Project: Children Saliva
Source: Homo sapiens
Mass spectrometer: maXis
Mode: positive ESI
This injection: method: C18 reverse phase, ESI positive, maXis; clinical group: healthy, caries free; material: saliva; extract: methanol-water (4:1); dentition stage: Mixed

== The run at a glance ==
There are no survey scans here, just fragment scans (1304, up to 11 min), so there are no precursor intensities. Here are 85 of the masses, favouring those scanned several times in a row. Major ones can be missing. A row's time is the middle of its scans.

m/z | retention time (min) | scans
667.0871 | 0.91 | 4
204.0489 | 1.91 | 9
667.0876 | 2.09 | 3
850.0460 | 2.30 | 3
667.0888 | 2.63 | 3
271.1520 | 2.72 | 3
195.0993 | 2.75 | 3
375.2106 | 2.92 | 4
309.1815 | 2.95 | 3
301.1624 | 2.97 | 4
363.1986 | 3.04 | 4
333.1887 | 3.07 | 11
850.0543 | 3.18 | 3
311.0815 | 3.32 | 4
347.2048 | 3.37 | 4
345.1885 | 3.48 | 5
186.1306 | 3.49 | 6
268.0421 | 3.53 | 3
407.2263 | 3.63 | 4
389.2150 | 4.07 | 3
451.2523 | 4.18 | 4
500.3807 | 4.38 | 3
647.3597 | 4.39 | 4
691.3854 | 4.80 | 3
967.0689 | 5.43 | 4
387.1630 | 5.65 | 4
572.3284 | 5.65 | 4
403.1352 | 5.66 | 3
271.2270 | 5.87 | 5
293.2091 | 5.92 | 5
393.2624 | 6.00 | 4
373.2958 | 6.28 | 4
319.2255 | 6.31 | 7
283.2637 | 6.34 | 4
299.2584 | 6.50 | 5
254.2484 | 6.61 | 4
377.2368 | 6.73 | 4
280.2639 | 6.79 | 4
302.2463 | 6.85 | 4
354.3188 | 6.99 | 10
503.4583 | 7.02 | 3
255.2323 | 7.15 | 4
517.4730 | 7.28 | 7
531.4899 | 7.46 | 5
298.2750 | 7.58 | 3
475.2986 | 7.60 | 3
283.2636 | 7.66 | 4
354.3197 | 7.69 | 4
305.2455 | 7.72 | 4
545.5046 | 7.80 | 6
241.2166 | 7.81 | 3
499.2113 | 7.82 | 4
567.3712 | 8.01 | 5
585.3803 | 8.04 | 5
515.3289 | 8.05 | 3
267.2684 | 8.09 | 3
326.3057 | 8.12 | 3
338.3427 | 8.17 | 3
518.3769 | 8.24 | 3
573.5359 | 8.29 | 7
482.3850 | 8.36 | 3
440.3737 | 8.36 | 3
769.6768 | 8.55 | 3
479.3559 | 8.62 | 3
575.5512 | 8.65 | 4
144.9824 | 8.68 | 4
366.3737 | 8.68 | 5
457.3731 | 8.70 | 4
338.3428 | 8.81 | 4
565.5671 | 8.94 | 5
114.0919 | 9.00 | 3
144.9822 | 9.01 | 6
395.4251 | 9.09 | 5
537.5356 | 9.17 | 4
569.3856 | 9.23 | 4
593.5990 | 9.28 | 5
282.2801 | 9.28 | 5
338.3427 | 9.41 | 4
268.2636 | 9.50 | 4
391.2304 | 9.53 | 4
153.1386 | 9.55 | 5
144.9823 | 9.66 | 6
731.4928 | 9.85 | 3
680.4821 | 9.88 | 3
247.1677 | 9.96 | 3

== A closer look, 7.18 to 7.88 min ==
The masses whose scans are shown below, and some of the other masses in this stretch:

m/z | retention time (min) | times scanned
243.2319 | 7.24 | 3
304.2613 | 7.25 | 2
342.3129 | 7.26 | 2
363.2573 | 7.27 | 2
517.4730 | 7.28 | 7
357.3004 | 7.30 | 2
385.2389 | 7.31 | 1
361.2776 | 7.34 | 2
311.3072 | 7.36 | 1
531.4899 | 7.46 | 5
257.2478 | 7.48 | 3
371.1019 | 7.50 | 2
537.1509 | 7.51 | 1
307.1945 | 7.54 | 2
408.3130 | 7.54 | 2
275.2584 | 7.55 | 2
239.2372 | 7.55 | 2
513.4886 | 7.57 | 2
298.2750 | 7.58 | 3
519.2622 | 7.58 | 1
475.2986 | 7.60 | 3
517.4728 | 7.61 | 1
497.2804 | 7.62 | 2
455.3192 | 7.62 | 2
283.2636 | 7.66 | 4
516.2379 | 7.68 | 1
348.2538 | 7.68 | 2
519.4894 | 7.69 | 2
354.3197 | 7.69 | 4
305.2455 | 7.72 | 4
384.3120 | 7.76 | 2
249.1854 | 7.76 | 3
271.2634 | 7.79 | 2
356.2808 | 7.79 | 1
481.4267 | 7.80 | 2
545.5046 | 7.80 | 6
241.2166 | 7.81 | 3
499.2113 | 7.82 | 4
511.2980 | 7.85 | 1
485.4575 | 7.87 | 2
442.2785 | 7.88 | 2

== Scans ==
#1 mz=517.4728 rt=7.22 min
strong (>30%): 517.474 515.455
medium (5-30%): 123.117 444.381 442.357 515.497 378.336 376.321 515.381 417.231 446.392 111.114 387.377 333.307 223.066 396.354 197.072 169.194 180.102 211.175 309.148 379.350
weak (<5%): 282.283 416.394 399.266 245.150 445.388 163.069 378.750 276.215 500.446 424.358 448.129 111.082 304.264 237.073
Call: Formula candidates: C33H61N2O2+ 0.83. Top candidate: [M+H]+ of C33H60N2O2. Under C33H61N2O2+: peaks explained: 500.446 C33H58NO2+, 444.381 C29H50NO2+, 378.336 C24H44NO2+, 376.321 C24H42NO2+, 304.264 C20H34NO+, 180.102 C10H14NO2+, 169.194 C12H25+, 123.117 C9H15+.

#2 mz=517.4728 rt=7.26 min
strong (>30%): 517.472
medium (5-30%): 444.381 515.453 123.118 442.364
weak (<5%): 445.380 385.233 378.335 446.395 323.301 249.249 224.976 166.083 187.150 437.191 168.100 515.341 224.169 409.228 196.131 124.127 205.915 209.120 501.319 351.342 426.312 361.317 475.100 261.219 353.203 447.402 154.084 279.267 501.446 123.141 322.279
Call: Formula candidates: C33H61N2O2+ 0.17.

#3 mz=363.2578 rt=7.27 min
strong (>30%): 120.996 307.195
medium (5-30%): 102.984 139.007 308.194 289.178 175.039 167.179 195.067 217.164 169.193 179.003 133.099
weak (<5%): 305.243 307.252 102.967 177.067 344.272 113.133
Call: C19H39O4S+; most likely C19H38O4S as [M+H]+. No structure assigned.
Peaks:
307.195 C15H31O4S+ loss of C4H8
167.179 C12H23+ loss of C7H16O4S
139.007 C3H7O4S+
120.996 C3H5O3S+
113.133 C8H17+
102.984 C3H3O2S+

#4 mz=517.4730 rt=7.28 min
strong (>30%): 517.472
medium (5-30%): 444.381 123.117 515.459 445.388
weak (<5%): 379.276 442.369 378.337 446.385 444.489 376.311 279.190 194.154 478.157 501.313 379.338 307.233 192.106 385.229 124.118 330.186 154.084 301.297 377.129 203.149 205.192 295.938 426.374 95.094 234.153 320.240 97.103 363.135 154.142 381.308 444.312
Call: Formula candidates: C33H61N2O2+ 0.39. By mass alone: 123.117 C9H15+.

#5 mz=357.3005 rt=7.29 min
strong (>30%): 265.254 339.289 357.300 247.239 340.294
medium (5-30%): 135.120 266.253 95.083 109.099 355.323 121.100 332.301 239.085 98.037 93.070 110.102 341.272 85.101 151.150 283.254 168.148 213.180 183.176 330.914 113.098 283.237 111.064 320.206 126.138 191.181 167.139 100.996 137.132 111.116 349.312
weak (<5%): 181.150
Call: C21H41O4+; most likely C21H40O4 as [M+H]+. No structure assigned.
Peaks:
357.300 C21H41O4+ (precursor)
339.289 C21H39O3+ loss of H2O
265.254 C18H33O+ loss of C3H8O3
137.132 C10H17+
121.100 C9H13+
111.116 C8H15+
93.070 C7H9+
85.101 C6H13+

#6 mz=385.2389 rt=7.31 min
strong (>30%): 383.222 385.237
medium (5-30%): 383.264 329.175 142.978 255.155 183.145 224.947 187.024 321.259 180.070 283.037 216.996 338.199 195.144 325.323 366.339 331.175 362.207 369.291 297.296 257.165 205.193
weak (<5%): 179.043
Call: Elutes with scan 3, and the two masses fit one molecule, C19H38O4S, as [M+H]+ there and [M+Na]+ here. Going by this scan only: Ion formula probably C24H33O4+. A better scan would help confirm this.

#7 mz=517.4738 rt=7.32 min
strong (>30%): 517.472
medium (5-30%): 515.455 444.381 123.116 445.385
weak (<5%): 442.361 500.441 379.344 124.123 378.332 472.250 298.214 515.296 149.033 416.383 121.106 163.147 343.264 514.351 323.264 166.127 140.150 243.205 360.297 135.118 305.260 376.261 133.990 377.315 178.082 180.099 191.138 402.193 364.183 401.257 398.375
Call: Formula candidates: C33H61N2O2+ 0.22. By mass alone: 163.147 C12H19+, 123.116 C9H15+.

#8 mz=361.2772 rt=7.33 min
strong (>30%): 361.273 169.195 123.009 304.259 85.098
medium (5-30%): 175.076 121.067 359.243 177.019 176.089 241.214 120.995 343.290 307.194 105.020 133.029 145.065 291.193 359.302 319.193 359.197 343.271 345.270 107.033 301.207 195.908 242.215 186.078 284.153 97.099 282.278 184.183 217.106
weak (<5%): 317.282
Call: By mass alone: 169.195 C12H25+, 107.033 C3H7O4+.

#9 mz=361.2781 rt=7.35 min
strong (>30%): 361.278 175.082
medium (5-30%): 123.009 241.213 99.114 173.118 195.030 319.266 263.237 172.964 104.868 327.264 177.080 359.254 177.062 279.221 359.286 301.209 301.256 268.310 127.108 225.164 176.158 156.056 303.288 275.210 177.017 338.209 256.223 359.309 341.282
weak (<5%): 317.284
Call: Mass differences fit C2H2O to 319.266, C2H4O2 to 301.256. By mass alone: 173.118 C9H17O3+.

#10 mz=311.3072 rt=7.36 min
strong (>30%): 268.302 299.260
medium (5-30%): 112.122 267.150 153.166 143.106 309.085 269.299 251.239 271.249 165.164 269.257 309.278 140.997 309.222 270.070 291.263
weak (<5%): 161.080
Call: Mass differences fit HNCO to 268.302. By mass alone: 165.164 C12H21+.

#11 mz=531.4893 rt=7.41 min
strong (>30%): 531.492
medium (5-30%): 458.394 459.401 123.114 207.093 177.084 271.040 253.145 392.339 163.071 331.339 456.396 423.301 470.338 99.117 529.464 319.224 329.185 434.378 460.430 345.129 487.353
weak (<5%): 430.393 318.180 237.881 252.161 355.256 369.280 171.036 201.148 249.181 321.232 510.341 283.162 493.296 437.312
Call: Ion formula probably C34H63N2O2+. A better scan would help confirm this.

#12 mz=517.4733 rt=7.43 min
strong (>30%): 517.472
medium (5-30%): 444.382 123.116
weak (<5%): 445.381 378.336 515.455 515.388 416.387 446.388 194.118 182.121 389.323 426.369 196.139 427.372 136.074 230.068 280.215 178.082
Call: Formula candidates: C33H61N2O2+ 0.84. Top candidate: [M+H]+ of C33H60N2O2. Under C33H61N2O2+: assigned product ions: 445.381 C28H49N2O2+, 444.382 C29H50NO2+, 416.387 C28H50NO+, 378.336 C24H44NO2+, 194.118 C11H16NO2+, 123.116 C9H15+.

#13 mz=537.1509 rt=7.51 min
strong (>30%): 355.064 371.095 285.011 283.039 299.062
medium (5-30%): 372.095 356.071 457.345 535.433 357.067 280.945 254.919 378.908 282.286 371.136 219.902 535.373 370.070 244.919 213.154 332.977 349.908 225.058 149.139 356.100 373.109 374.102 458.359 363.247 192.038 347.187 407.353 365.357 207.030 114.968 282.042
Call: Reads as siloxane background ion. A better scan would help confirm this.

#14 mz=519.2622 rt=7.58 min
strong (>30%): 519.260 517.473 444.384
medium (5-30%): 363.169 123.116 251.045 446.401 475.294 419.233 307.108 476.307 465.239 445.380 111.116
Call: By mass alone: 123.116 C9H15+, 111.116 C8H15+.

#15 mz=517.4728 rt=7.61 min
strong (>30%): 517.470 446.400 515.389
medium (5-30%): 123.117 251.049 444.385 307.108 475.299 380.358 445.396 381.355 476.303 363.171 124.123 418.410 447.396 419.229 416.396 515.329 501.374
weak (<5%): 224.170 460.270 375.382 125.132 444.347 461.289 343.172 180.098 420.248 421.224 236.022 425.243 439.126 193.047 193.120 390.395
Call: By mass alone: 125.132 C9H17+, 123.117 C9H15+.

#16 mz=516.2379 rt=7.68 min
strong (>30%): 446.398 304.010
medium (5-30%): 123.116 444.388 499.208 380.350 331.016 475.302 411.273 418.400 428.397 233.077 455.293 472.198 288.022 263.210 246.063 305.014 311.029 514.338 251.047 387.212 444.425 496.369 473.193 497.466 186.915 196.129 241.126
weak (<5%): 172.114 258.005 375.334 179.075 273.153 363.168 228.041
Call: Mass differences fit NH3 to 499.208. By mass alone: 123.116 C9H15+.

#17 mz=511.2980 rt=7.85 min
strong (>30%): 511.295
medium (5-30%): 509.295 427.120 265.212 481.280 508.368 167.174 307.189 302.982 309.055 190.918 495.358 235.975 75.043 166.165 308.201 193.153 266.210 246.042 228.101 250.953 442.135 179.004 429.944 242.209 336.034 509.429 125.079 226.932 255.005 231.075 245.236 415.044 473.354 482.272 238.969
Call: Ion formula probably C29H45NaO4P+. Another ion of the same compound would help confirm this.

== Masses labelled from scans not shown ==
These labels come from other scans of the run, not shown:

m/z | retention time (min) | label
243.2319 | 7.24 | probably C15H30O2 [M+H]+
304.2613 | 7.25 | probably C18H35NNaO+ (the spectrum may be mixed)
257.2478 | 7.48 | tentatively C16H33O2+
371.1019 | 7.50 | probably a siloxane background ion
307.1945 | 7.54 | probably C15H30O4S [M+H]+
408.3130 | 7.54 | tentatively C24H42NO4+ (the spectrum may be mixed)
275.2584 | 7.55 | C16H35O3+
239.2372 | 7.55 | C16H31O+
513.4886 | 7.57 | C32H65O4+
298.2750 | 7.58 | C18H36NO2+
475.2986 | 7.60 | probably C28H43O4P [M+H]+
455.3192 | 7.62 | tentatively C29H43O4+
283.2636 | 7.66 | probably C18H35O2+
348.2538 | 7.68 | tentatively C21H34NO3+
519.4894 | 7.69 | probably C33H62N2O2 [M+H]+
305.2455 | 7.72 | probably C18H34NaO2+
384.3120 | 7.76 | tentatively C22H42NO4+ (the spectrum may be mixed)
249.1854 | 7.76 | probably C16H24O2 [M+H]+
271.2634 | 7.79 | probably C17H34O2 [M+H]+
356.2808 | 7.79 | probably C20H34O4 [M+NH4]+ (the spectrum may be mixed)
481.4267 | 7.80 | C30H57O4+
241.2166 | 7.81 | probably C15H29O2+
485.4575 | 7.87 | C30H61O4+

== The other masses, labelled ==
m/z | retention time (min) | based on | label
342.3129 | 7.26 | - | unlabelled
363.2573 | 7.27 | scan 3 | probably C19H38O4S [M+H]+
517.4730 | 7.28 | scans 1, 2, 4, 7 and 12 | unlabelled
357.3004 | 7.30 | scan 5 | probably C21H40O4 [M+H]+
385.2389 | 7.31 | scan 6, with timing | tentatively C24H33O4+, though it may just be [M+Na]+ of the molecule that gives 363.2573 (C19H38O4S)
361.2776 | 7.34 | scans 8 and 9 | unlabelled
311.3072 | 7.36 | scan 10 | unlabelled
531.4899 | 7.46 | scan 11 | tentatively C34H63N2O2+
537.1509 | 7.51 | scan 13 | probably a siloxane background ion
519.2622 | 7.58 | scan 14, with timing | probably [M+2Na-H]+ of the molecule that gives 475.2986 (C28H43O4P)
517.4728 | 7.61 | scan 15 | unlabelled
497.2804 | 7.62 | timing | probably [M+Na]+ of the molecule that gives 475.2986 (C28H43O4P)
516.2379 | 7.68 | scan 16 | unlabelled
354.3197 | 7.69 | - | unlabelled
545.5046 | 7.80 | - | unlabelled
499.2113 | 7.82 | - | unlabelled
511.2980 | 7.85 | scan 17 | tentatively C29H45NaO4P+
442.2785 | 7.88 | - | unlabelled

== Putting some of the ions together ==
- At 7.60 min, 3 masses probably come from one molecule, C28H43O4P: 475.2986 [M+H]+, 497.2804 [M+Na]+ and 519.2622 [M+2Na-H]+.